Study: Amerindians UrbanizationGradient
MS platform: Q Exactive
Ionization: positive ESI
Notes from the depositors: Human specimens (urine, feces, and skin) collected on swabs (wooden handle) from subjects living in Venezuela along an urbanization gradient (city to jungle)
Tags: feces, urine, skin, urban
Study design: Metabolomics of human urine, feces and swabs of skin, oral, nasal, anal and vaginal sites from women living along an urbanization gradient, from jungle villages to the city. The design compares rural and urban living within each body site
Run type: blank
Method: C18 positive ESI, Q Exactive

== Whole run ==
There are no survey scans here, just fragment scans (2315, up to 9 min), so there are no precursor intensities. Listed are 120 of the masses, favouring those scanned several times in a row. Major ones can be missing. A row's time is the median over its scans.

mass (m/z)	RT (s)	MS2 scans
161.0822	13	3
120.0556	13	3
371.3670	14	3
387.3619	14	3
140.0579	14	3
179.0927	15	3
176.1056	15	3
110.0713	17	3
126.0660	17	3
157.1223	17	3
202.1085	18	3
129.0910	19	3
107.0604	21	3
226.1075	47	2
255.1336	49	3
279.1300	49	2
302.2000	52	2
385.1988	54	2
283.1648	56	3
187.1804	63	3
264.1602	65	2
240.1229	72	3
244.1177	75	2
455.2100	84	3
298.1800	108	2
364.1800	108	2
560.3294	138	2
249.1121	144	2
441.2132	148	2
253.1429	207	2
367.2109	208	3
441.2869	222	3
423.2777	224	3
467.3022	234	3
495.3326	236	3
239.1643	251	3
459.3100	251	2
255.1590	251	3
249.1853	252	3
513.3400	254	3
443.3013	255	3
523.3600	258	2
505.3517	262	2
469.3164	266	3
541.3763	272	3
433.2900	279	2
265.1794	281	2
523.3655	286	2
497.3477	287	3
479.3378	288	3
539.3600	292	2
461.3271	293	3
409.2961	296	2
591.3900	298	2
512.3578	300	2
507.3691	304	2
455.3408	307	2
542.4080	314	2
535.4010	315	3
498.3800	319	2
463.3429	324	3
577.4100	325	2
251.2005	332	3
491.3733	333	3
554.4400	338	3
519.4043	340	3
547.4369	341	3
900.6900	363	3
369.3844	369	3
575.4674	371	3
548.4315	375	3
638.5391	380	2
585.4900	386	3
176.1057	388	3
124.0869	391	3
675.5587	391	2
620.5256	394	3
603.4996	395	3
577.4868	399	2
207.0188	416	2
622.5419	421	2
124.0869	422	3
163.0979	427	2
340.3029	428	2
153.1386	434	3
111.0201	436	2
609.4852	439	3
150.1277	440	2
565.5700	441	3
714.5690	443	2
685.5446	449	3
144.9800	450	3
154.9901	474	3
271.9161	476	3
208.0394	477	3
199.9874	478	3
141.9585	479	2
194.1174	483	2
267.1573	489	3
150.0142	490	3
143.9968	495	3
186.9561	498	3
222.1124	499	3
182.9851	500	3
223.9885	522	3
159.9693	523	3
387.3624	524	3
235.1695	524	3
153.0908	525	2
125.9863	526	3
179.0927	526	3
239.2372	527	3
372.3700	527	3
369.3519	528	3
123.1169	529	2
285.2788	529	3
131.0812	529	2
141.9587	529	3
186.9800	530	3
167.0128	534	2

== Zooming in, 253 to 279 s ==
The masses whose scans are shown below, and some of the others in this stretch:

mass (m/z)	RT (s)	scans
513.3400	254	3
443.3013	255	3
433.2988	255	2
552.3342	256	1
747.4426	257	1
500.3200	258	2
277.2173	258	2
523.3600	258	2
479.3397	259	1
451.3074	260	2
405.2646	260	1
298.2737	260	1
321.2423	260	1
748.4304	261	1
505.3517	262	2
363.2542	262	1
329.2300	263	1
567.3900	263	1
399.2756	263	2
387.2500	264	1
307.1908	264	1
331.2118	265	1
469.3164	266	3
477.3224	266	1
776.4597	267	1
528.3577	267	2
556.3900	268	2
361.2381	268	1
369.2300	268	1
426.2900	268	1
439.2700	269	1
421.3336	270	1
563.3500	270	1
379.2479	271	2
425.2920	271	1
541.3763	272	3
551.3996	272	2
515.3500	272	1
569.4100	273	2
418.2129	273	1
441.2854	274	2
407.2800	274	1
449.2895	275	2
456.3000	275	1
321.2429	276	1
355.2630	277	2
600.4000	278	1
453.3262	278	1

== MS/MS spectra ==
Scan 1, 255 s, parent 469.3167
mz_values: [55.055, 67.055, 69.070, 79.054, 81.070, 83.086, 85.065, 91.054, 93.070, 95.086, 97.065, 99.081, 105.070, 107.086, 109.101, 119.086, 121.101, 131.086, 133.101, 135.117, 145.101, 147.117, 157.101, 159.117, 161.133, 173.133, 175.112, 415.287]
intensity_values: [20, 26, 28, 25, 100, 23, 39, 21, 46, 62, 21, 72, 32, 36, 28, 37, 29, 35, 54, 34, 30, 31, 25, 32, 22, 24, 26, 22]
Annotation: Ion formula probably C26H45O7+. Another ion of the same compound would help confirm this.
Peaks: 55.055: C4H7+ | 67.055: C5H7+ | 69.070: C5H9+ | 79.054: C6H7+ | 81.070: C6H9+ | 83.086: C6H11+ | 85.065: C5H9O+ | 91.054: C7H7+ | 93.070: C7H9+ | 95.086: C7H11+ | 97.065: C6H9O+ | 99.081: C6H11O+ | 105.070: C8H9+ | 107.086: C8H11+ | 109.101: C8H13+ | 119.086: C9H11+ | 131.086: C10H11+ | 135.117: C10H15+ | 145.101: C11H13+ | 147.117: C11H15+ | 157.101: C12H13+ | 159.117: C12H15+ | 161.133: C12H17+ | 173.133: C13H17+ | 175.112: C12H15O+ | 415.287: C26H39O4+ (3 H2O lost)

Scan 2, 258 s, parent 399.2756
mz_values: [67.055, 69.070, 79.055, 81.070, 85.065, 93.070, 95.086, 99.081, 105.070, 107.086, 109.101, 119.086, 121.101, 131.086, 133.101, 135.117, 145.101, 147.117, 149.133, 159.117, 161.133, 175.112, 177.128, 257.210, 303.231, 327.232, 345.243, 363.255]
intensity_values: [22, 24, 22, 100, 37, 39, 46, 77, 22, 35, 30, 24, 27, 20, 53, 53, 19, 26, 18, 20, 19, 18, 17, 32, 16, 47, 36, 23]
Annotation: C22H39O6+; most likely C22H38O6 as [M+H]+. No structure assigned.
Peaks: 67.055: C5H7+ | 69.070: C5H9+ | 79.055: C6H7+ | 81.070: C6H9+ | 85.065: C5H9O+ | 93.070: C7H9+ | 95.086: C7H11+ | 99.081: C6H11O+ | 105.070: C8H9+ | 107.086: C8H11+ | 109.101: C8H13+ | 119.086: C9H11+ | 131.086: C10H11+ | 135.117: C10H15+ | 145.101: C11H13+ | 147.117: C11H15+ | 149.133: C11H17+ | 159.117: C12H15+ | 161.133: C12H17+ | 175.112: C12H15O+ | 177.128: C12H17O+ | 257.210: C15H29O3+ (C7H10O3 lost) | 303.231: C20H31O2+ | 327.232: C22H31O2+ | 345.243: C22H33O3+ (3 H2O lost) | 363.255: C22H35O4+ (2 H2O lost)

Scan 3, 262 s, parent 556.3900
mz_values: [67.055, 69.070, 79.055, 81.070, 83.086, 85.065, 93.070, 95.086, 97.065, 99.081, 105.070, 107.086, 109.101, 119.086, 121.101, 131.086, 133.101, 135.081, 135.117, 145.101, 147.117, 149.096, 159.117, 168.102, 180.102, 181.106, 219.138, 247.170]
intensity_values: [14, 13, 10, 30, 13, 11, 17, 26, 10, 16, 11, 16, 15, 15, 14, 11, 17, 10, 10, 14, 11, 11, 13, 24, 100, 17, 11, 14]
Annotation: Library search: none. No confident formula. Small ions: 159.117 C12H15+, 147.117 C11H15+, 145.101 C11H13+, 135.117 C10H15+, 131.086 C10H11+, 119.086 C9H11+, 109.101 C8H13+, 107.086 C8H11+, 105.070 C8H9+, 95.086 C7H11+, 93.070 C7H9+, 83.086 C6H11+, 81.070 C6H9+, 79.055 C6H7+, 69.070 C5H9+, 67.055 C5H7+.

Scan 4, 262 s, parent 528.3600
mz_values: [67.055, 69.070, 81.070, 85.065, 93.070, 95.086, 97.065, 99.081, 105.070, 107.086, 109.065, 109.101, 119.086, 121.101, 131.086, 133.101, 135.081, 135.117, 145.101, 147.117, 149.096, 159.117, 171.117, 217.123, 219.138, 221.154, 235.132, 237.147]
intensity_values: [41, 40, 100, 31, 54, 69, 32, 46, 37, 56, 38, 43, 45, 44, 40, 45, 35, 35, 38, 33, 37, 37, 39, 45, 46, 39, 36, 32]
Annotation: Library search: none. Ranked ion formulas (unconfirmed): C32H51NO3P+ 0.09. Small ions: 171.117 C13H15+, 159.117 C12H15+, 147.117 C11H15+, 145.101 C11H13+, 135.117 C10H15+, 131.086 C10H11+, 119.086 C9H11+, 109.101 C8H13+, 107.086 C8H11+, 105.070 C8H9+, 95.086 C7H11+, 93.070 C7H9+, 81.070 C6H9+, 69.070 C5H9+, 67.055 C5H7+.

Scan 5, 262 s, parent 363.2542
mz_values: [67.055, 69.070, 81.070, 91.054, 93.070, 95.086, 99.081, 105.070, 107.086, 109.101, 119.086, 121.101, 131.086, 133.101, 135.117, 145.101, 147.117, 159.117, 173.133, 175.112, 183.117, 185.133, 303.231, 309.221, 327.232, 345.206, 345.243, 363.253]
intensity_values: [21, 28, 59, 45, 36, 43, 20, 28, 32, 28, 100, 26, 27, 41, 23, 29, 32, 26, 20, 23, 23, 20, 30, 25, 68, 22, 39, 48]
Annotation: Elutes with scan 2, and the two masses fit one molecule, C22H38O6, as [M+H]+ there and [M+H-2H2O]+ here. The ion is then C22H35O4+.
Peaks: 67.055: C5H7+ | 69.070: C5H9+ | 81.070: C6H9+ | 91.054: C7H7+ | 93.070: C7H9+ | 95.086: C7H11+ | 99.081: C6H11O+ | 105.070: C8H9+ | 107.086: C8H11+ | 109.101: C8H13+ | 119.086: C9H11+ | 131.086: C10H11+ | 135.117: C10H15+ | 145.101: C11H13+ | 147.117: C11H15+ | 159.117: C12H15+ | 173.133: C13H17+ (C9H18O4 lost) | 175.112: C12H15O+ (C10H20O3 lost) | 183.117: C14H15+ | 185.133: C14H17+ (C8H18O4 lost) | 303.231: C20H31O2+ (C2H4O2 lost) | 309.221: C22H29O+ (3 H2O lost) | 327.232: C22H31O2+ (2 H2O lost) | 345.243: C22H33O3+ (H2O lost) | 363.253: precursor

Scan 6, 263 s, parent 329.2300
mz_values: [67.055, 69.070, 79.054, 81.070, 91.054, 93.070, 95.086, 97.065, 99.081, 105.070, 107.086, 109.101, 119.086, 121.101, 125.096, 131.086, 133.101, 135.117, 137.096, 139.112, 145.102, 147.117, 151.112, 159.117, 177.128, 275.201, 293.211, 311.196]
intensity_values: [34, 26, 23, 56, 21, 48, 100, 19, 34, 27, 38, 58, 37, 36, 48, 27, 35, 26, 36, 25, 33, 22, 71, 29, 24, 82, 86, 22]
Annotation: Ion formula C18H33O5+; adduct and structure open.
Peaks: 67.055: C5H7+ | 69.070: C5H9+ | 79.054: C6H7+ | 81.070: C6H9+ | 91.054: C7H7+ | 93.070: C7H9+ | 95.086: C7H11+ | 97.065: C6H9O+ | 99.081: C6H11O+ | 105.070: C8H9+ | 107.086: C8H11+ | 109.101: C8H13+ | 119.086: C9H11+ | 125.096: C8H13O+ | 131.086: C10H11+ | 135.117: C10H15+ (C8H18O5 lost) | 137.096: C9H13O+ (C9H20O4 lost) | 139.112: C9H15O+ (C9H18O4 lost) | 145.102: C11H13+ | 147.117: C11H15+ | 151.112: C10H15O+ (C8H18O4 lost) | 159.117: C12H15+ | 177.128: C12H17O+ | 275.201: C18H27O2+ (3 H2O lost) | 293.211: C18H29O3+ (2 H2O lost)

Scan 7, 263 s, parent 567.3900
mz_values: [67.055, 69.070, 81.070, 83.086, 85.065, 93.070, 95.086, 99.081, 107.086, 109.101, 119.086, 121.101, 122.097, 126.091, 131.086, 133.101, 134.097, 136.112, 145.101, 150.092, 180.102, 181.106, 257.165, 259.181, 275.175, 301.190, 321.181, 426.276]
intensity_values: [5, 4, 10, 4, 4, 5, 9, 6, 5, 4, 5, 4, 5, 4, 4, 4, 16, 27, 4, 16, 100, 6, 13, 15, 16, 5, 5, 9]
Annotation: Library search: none. No confident formula. Small ions: 136.112 C9H14N+, 134.097 C9H12N+, 107.086 C8H11+, 95.086 C7H11+, 93.070 C7H9+, 81.070 C6H9+.

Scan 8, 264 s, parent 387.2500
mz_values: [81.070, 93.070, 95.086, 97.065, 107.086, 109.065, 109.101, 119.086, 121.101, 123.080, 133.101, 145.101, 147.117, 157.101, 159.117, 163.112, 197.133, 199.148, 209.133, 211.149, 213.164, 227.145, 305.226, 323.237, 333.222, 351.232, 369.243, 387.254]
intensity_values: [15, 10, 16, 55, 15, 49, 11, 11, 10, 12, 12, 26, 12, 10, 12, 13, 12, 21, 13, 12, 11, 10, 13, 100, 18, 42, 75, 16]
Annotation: C24H35O4+; most likely C24H34O4 as [M+H]+. No structure assigned.
Possible structures for C24H34O4 [M+H]+ (probability): 3,12-Dioxochol-4-en-24-oic Acid, CC(CCC(=O)O)C1CCC2C3CCC4=CC(=O)CCC4(C)C3CC(=O)C12C: 0.39 | other: 0.61
Peaks: 81.070: C6H9+ | 93.070: C7H9+ | 95.086: C7H11+ | 97.065: C6H9O+ | 107.086: C8H11+ | 109.065: C7H9O+ | 109.101: C8H13+ | 119.086: C9H11+ | 123.080: C8H11O+ | 145.101: C11H13+ | 147.117: C11H15+ | 157.101: C12H13+ | 159.117: C12H15+ | 163.112: C11H15O+ | 197.133: C15H17+ (C9H18O4 lost) | 199.148: C15H19+ (C9H16O4 lost) | 209.133: C16H17+ (C8H18O4 lost) | 211.149: C16H19+ (C8H16O4 lost) | 213.164: C16H21+ (C8H14O4 lost) | 227.145: C16H19O+ (C8H16O3 lost) | 305.226: C23H29+ | 323.237: C23H31O+ (CH2O2 + H2O lost) | 333.222: C24H29O+ (3 H2O lost) | 351.232: C24H31O2+ (2 H2O lost) | 369.243: C24H33O3+ (H2O lost) | 387.254: precursor

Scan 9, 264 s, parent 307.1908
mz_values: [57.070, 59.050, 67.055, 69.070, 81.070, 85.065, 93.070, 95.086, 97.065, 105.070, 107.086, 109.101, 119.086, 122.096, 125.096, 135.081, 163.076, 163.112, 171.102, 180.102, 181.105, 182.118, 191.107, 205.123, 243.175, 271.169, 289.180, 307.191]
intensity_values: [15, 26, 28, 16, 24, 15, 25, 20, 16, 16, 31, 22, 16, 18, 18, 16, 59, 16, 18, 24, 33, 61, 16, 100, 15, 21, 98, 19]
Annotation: A weak lead: FA 18:5;O2, C18H26O4, [M+H]+.
Peaks: 57.070: C4H9+ | 59.050: C3H7O+ | 67.055: C5H7+ | 69.070: C5H9+ | 81.070: C6H9+ | 85.065: C5H9O+ | 93.070: C7H9+ | 95.086: C7H11+ | 97.065: C6H9O+ | 105.070: C8H9+ | 107.086: C8H11+ | 109.101: C8H13+ (C10H14O4 lost) | 119.086: C9H11+ (C9H16O4 lost) | 125.096: C8H13O+ (C10H14O3 lost) | 135.081: C9H11O+ (C9H16O3 lost) | 163.076: C10H11O2+ (C8H16O2 lost) | 163.112: C11H15O+ (C7H12O3 lost) | 171.102: C9H15O3+ (C9H12O lost) | 191.107: C12H15O2+ (C6H12O2 lost) | 205.123: C13H17O2+ (C5H10O2 lost) | 243.175: C17H23O+ (CH2O2 + H2O lost) | 271.169: C18H23O2+ (2 H2O lost) | 289.180: C18H25O3+ (H2O lost) | 307.191: precursor

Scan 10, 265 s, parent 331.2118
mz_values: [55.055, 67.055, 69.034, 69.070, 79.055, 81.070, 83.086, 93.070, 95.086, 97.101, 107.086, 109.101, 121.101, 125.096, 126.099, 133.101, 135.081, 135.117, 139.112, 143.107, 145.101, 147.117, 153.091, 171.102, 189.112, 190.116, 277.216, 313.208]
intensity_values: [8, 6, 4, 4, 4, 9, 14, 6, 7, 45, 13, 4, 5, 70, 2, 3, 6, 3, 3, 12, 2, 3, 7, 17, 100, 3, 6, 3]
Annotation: C17H31O6+; most likely C17H30O6 as [M+H]+. No structure assigned.
Possible structures for C17H30O6 [M+H]+ (probability): O=C(O)CCCCCCCOC(=O)CCCCCCCC(=O)O (in silico): 0.10 | other: 0.90
Peaks: 55.055: C4H7+ | 67.055: C5H7+ | 69.070: C5H9+ | 81.070: C6H9+ | 83.086: C6H11+ | 93.070: C7H9+ | 95.086: C7H11+ | 97.101: C7H13+ | 107.086: C8H11+ | 109.101: C8H13+ | 125.096: C8H13O+ | 135.081: C9H11O+ | 143.107: C8H15O2+ (C9H16O4 lost) | 153.091: C9H13O2+ (C8H18O4 lost) | 171.102: C9H15O3+ (C8H16O3 lost) | 189.112: C9H17O4+ (C8H14O2 lost)

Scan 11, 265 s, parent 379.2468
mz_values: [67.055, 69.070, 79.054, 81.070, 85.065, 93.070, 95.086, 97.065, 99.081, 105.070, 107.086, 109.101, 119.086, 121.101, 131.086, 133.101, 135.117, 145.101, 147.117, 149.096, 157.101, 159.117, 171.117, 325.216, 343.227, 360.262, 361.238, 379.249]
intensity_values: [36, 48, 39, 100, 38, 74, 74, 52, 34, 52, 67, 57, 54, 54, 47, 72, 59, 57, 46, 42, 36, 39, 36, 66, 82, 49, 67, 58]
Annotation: C22H35O5+; most likely C22H34O5 as [M+H]+. No structure assigned.
Peaks: 67.055: C5H7+ | 69.070: C5H9+ | 79.054: C6H7+ | 81.070: C6H9+ | 85.065: C5H9O+ | 93.070: C7H9+ | 95.086: C7H11+ | 97.065: C6H9O+ | 99.081: C6H11O+ | 105.070: C8H9+ | 107.086: C8H11+ | 109.101: C8H13+ | 119.086: C9H11+ | 131.086: C10H11+ | 135.117: C10H15+ | 145.101: C11H13+ | 147.117: C11H15+ | 149.096: C10H13O+ | 157.101: C12H13+ | 159.117: C12H15+ | 171.117: C13H15+ | 325.216: C22H29O2+ (3 H2O lost) | 343.227: C22H31O3+ (2 H2O lost) | 361.238: C22H33O4+ (H2O lost) | 379.249: precursor

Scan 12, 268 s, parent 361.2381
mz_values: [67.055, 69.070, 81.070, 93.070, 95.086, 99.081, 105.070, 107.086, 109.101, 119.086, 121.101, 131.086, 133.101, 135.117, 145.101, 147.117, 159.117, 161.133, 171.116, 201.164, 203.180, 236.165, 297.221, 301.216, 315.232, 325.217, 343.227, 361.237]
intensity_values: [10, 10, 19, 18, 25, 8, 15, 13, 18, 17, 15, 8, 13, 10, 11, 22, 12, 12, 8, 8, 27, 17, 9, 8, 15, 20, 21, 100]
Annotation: Comes out with scan 11, and together they fit one molecule, C22H34O5, as [M+H]+ there and [M+H-H2O]+ here. The ion is then C22H33O4+.
Peaks: 67.055: C5H7+ | 69.070: C5H9+ | 81.070: C6H9+ | 93.070: C7H9+ | 95.086: C7H11+ | 99.081: C6H11O+ | 105.070: C8H9+ | 107.086: C8H11+ | 109.101: C8H13+ | 119.086: C9H11+ | 131.086: C10H11+ | 135.117: C10H15+ | 145.101: C11H13+ | 147.117: C11H15+ | 159.117: C12H15+ | 161.133: C12H17+ | 171.116: C13H15+ (C9H18O4 lost) | 201.164: C15H21+ (C7H12O4 lost) | 203.180: C15H23+ (C7H10O4 lost) | 297.221: C21H29O+ (CH2O2 + H2O lost) | 301.216: C20H29O2+ (C2H4O2 lost) | 315.232: C21H31O2+ (CH2O2 lost) | 325.217: C22H29O2+ (2 H2O lost) | 343.227: C22H31O3+ (H2O lost) | 361.237: precursor

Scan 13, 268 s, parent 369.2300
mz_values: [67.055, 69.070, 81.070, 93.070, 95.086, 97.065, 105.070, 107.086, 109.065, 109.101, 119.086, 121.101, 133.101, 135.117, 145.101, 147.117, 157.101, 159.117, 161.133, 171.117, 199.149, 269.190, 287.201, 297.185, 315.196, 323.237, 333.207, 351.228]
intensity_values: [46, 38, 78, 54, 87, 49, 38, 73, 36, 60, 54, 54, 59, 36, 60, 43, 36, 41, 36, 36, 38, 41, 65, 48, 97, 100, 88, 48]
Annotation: Ion formula C20H33O6+; adduct and structure open. Another ion of the same compound would help confirm this.
Peaks: 67.055: C5H7+ | 69.070: C5H9+ | 81.070: C6H9+ | 93.070: C7H9+ | 95.086: C7H11+ | 97.065: C6H9O+ | 105.070: C8H9+ | 107.086: C8H11+ | 109.065: C7H9O+ | 109.101: C8H13+ | 119.086: C9H11+ | 135.117: C10H15+ | 145.101: C11H13+ | 147.117: C11H15+ | 157.101: C12H13+ | 159.117: C12H15+ | 161.133: C12H17+ | 171.117: C13H15+ | 199.149: C15H19+ | 269.190: C19H25O+ | 287.201: C19H27O2+ | 297.185: C20H25O2+ | 315.196: C20H27O3+ (3 H2O lost) | 333.207: C20H29O4+ (2 H2O lost)

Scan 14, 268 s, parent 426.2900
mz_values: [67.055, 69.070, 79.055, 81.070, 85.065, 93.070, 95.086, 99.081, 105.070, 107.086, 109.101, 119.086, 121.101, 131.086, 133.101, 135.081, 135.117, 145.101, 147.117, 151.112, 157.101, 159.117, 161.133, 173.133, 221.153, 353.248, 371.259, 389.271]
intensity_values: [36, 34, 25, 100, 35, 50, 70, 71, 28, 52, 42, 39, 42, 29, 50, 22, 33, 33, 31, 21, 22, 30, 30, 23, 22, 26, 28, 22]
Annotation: Ion formula probably C24H41O6+. The selected precursor is its M+1 isotope peak.

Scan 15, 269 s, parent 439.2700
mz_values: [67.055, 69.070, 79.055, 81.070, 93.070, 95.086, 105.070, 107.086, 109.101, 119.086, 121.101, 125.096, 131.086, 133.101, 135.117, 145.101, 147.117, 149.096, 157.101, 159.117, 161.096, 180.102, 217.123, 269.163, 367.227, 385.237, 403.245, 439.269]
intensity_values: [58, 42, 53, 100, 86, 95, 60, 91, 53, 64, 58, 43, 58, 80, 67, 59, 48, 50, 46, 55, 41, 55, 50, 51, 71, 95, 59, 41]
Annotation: Ion formula probably C24H39O7+. Another ion of the same compound would help confirm this.
Peaks: 67.055: C5H7+ | 69.070: C5H9+ | 79.055: C6H7+ | 81.070: C6H9+ | 93.070: C7H9+ | 95.086: C7H11+ | 105.070: C8H9+ | 107.086: C8H11+ | 109.101: C8H13+ | 119.086: C9H11+ | 125.096: C8H13O+ | 131.086: C10H11+ | 135.117: C10H15+ | 145.101: C11H13+ | 147.117: C11H15+ | 149.096: C10H13O+ | 157.101: C12H13+ | 159.117: C12H15+ | 161.096: C11H13O+ | 217.123: C14H17O2+ | 367.227: C24H31O3+ | 385.237: C24H33O4+ (3 H2O lost) | 439.269: precursor

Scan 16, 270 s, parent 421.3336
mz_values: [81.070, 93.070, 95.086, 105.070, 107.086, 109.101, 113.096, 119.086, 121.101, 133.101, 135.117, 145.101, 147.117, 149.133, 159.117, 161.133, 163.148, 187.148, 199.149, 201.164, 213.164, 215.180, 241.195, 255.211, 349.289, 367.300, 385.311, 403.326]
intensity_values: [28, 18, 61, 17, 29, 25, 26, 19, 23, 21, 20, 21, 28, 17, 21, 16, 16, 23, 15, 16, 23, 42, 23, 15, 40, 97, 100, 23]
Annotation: Ion formula C26H45O4+; adduct and structure open. Class: Steroids and steroid derivatives.
Peaks: 81.070: C6H9+ | 93.070: C7H9+ | 95.086: C7H11+ | 105.070: C8H9+ | 107.086: C8H11+ | 109.101: C8H13+ | 113.096: C7H13O+ | 119.086: C9H11+ | 135.117: C10H15+ | 145.101: C11H13+ | 147.117: C11H15+ | 149.133: C11H17+ | 159.117: C12H15+ | 161.133: C12H17+ | 163.148: C12H19+ | 187.148: C14H19+ | 199.149: C15H19+ | 201.164: C15H21+ | 213.164: C16H21+ | 215.180: C16H23+ | 349.289: C26H37+ | 367.300: C26H39O+ (3 H2O lost) | 385.311: C26H41O2+ (2 H2O lost)

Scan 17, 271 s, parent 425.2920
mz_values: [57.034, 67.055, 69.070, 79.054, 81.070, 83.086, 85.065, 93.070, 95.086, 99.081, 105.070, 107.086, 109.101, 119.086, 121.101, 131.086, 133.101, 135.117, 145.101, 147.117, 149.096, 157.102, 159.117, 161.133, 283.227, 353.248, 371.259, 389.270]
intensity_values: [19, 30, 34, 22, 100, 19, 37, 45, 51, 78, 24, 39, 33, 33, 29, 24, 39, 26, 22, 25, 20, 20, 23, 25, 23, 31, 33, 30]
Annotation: C24H41O6+; most likely C24H40O6 as [M+H]+. No structure assigned.
Possible structures for C24H40O6 [M+H]+ (probability): muqubilone, CC(=O)CCCC(C)(C)C(=O)CCC(C)=CCCC1(C)CCC(C(C)C(=O)O)OO1: 0.23 | CCC1C(CCCCCCC2(C)CC(C)(CC(=O)O)OO2)C2C(O)C(O)C=C(C)C12: 0.04 | other: 0.73
Peaks: 57.034: C3H5O+ | 67.055: C5H7+ | 69.070: C5H9+ | 79.054: C6H7+ | 81.070: C6H9+ | 83.086: C6H11+ | 85.065: C5H9O+ | 93.070: C7H9+ | 95.086: C7H11+ | 99.081: C6H11O+ | 105.070: C8H9+ | 107.086: C8H11+ | 109.101: C8H13+ | 119.086: C9H11+ | 131.086: C10H11+ | 135.117: C10H15+ | 145.101: C11H13+ | 147.117: C11H15+ | 149.096: C10H13O+ | 157.102: C12H13+ | 159.117: C12H15+ | 161.133: C12H17+ | 283.227: C17H31O3+ (C7H10O3 lost) | 353.248: C24H33O2+ | 371.259: C24H35O3+ (3 H2O lost) | 389.270: C24H37O4+ (2 H2O lost)

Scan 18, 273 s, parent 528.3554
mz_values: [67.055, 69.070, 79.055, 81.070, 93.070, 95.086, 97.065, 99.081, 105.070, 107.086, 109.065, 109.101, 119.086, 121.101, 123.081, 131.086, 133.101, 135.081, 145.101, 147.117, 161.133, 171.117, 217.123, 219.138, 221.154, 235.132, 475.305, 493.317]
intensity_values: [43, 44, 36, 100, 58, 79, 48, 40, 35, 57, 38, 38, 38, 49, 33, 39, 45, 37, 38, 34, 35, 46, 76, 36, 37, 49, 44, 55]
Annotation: Ion formula probably C28H50NO8+. This scan alone may not settle the call.
Peaks: 67.055: C5H7+ | 69.070: C5H9+ | 79.055: C6H7+ | 81.070: C6H9+ | 93.070: C7H9+ | 95.086: C7H11+ | 97.065: C6H9O+ | 99.081: C6H11O+ | 105.070: C8H9+ | 107.086: C8H11+ | 109.065: C7H9O+ | 109.101: C8H13+ | 119.086: C9H11+ | 123.081: C8H11O+ | 131.086: C10H11+ | 135.081: C9H11O+ | 145.101: C11H13+ | 147.117: C11H15+ | 161.133: C12H17+ | 171.117: C13H15+ | 217.123: C14H17O2+ | 219.138: C14H19O2+ | 221.154: C14H21O2+ | 235.132: C14H19O3+ | 475.305: C28H43O6+ (2 H2O + NH3 lost) | 493.317: C28H45O7+ (H2O + NH3 lost)

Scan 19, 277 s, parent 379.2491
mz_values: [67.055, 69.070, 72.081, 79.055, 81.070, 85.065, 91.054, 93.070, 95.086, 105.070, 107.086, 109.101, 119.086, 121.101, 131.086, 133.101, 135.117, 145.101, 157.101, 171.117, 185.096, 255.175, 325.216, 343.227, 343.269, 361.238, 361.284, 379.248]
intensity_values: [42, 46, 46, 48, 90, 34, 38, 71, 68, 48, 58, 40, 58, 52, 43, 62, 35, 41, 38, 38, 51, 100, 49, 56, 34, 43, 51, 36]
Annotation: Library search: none. Ranked ion formulas (unconfirmed): C23H31N4O+ 0.30. Neutral losses: H2O to 361.238, 2 H2O to 343.227, 3 H2O to 325.216. Small ions: 171.117 C13H15+, 157.101 C12H13+, 145.101 C11H13+, 135.117 C10H15+, 131.086 C10H11+, 119.086 C9H11+, 109.101 C8H13+, 107.086 C8H11+, 105.070 C8H9+, 95.086 C7H11+, 93.070 C7H9+, 91.054 C7H7+, 81.070 C6H9+, 79.055 C6H7+, 72.081 C4H10N+, 69.070 C5H9+, 67.055 C5H7+.

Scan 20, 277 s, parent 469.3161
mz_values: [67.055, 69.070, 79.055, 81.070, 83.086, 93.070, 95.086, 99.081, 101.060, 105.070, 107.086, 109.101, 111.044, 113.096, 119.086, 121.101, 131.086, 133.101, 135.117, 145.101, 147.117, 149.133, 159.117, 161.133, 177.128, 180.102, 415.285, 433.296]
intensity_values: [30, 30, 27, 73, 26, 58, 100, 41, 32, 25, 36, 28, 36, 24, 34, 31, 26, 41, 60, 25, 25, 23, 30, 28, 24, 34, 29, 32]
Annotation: Ion formula probably C26H45O7+. Another ion of the same compound would help confirm this.
Peaks: 67.055: C5H7+ | 69.070: C5H9+ | 79.055: C6H7+ | 81.070: C6H9+ | 83.086: C6H11+ | 93.070: C7H9+ | 95.086: C7H11+ | 99.081: C6H11O+ | 101.060: C5H9O2+ | 105.070: C8H9+ | 107.086: C8H11+ | 109.101: C8H13+ | 111.044: C6H7O2+ | 113.096: C7H13O+ | 119.086: C9H11+ | 131.086: C10H11+ | 135.117: C10H15+ | 145.101: C11H13+ | 147.117: C11H15+ | 149.133: C11H17+ | 159.117: C12H15+ | 161.133: C12H17+ | 177.128: C12H17O+ | 415.285: C26H39O4+ (3 H2O lost) | 433.296: C26H41O5+ (2 H2O lost)

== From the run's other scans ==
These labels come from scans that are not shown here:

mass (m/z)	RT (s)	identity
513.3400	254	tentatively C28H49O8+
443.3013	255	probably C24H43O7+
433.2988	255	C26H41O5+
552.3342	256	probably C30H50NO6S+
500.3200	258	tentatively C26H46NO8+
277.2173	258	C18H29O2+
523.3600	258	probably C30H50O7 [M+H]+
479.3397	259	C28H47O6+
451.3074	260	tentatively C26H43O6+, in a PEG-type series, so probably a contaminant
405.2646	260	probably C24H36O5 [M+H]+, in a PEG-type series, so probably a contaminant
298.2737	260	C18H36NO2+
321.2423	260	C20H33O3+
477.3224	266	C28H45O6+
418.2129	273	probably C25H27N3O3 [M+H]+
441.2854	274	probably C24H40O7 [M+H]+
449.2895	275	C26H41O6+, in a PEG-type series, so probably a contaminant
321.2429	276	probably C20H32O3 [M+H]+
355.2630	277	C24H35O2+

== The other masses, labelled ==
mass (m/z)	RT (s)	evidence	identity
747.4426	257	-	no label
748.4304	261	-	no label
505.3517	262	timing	probably [M+H-H2O]+ of the molecule that gives 523.3600 (C30H50O7)
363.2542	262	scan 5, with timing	probably [M+H-2H2O]+ of the molecule that gives 399.2756 (C22H38O6)
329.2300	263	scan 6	C18H33O5+
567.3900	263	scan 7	no label
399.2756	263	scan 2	probably C22H38O6 [M+H]+
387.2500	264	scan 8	probably C24H34O4 [M+H]+
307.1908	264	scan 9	tentatively FA 18:5;O2, C18H26O4 [M+H]+
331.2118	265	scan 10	probably C17H30O6 [M+H]+
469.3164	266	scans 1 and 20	tentatively C26H45O7+
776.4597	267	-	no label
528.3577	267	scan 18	tentatively C28H50NO8+
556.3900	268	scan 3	no label
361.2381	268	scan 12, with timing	probably [M+H-H2O]+ of the molecule that gives 379.2479 (C22H34O5)
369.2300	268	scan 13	probably C20H33O6+
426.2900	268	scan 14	perhaps an isotope peak of C24H41O6+
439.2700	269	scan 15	tentatively C24H39O7+
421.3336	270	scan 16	C26H45O4+
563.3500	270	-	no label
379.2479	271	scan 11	probably C22H34O5 [M+H]+
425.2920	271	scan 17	probably C24H40O6 [M+H]+
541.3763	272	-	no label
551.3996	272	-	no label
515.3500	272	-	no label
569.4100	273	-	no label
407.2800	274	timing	probably [M+H-H2O]+ of the molecule that gives 425.2920 (C24H40O6)
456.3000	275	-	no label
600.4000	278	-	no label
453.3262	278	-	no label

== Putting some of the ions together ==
- At 258 s, 2 masses probably come from one molecule, C30H50O7: 523.3600 [M+H]+ and 505.3517 [M+H-H2O]+.
- At 263 s, 2 masses probably come from one molecule, C22H38O6: 399.2756 [M+H]+ and 363.2542 [M+H-2H2O]+.
- At 271 s, 2 masses probably come from one molecule, C22H34O5: 379.2479 [M+H]+ and 361.2381 [M+H-H2O]+.
- At 271 s, 2 masses probably come from one molecule, C24H40O6: 425.2920 [M+H]+ and 407.2800 [M+H-H2O]+.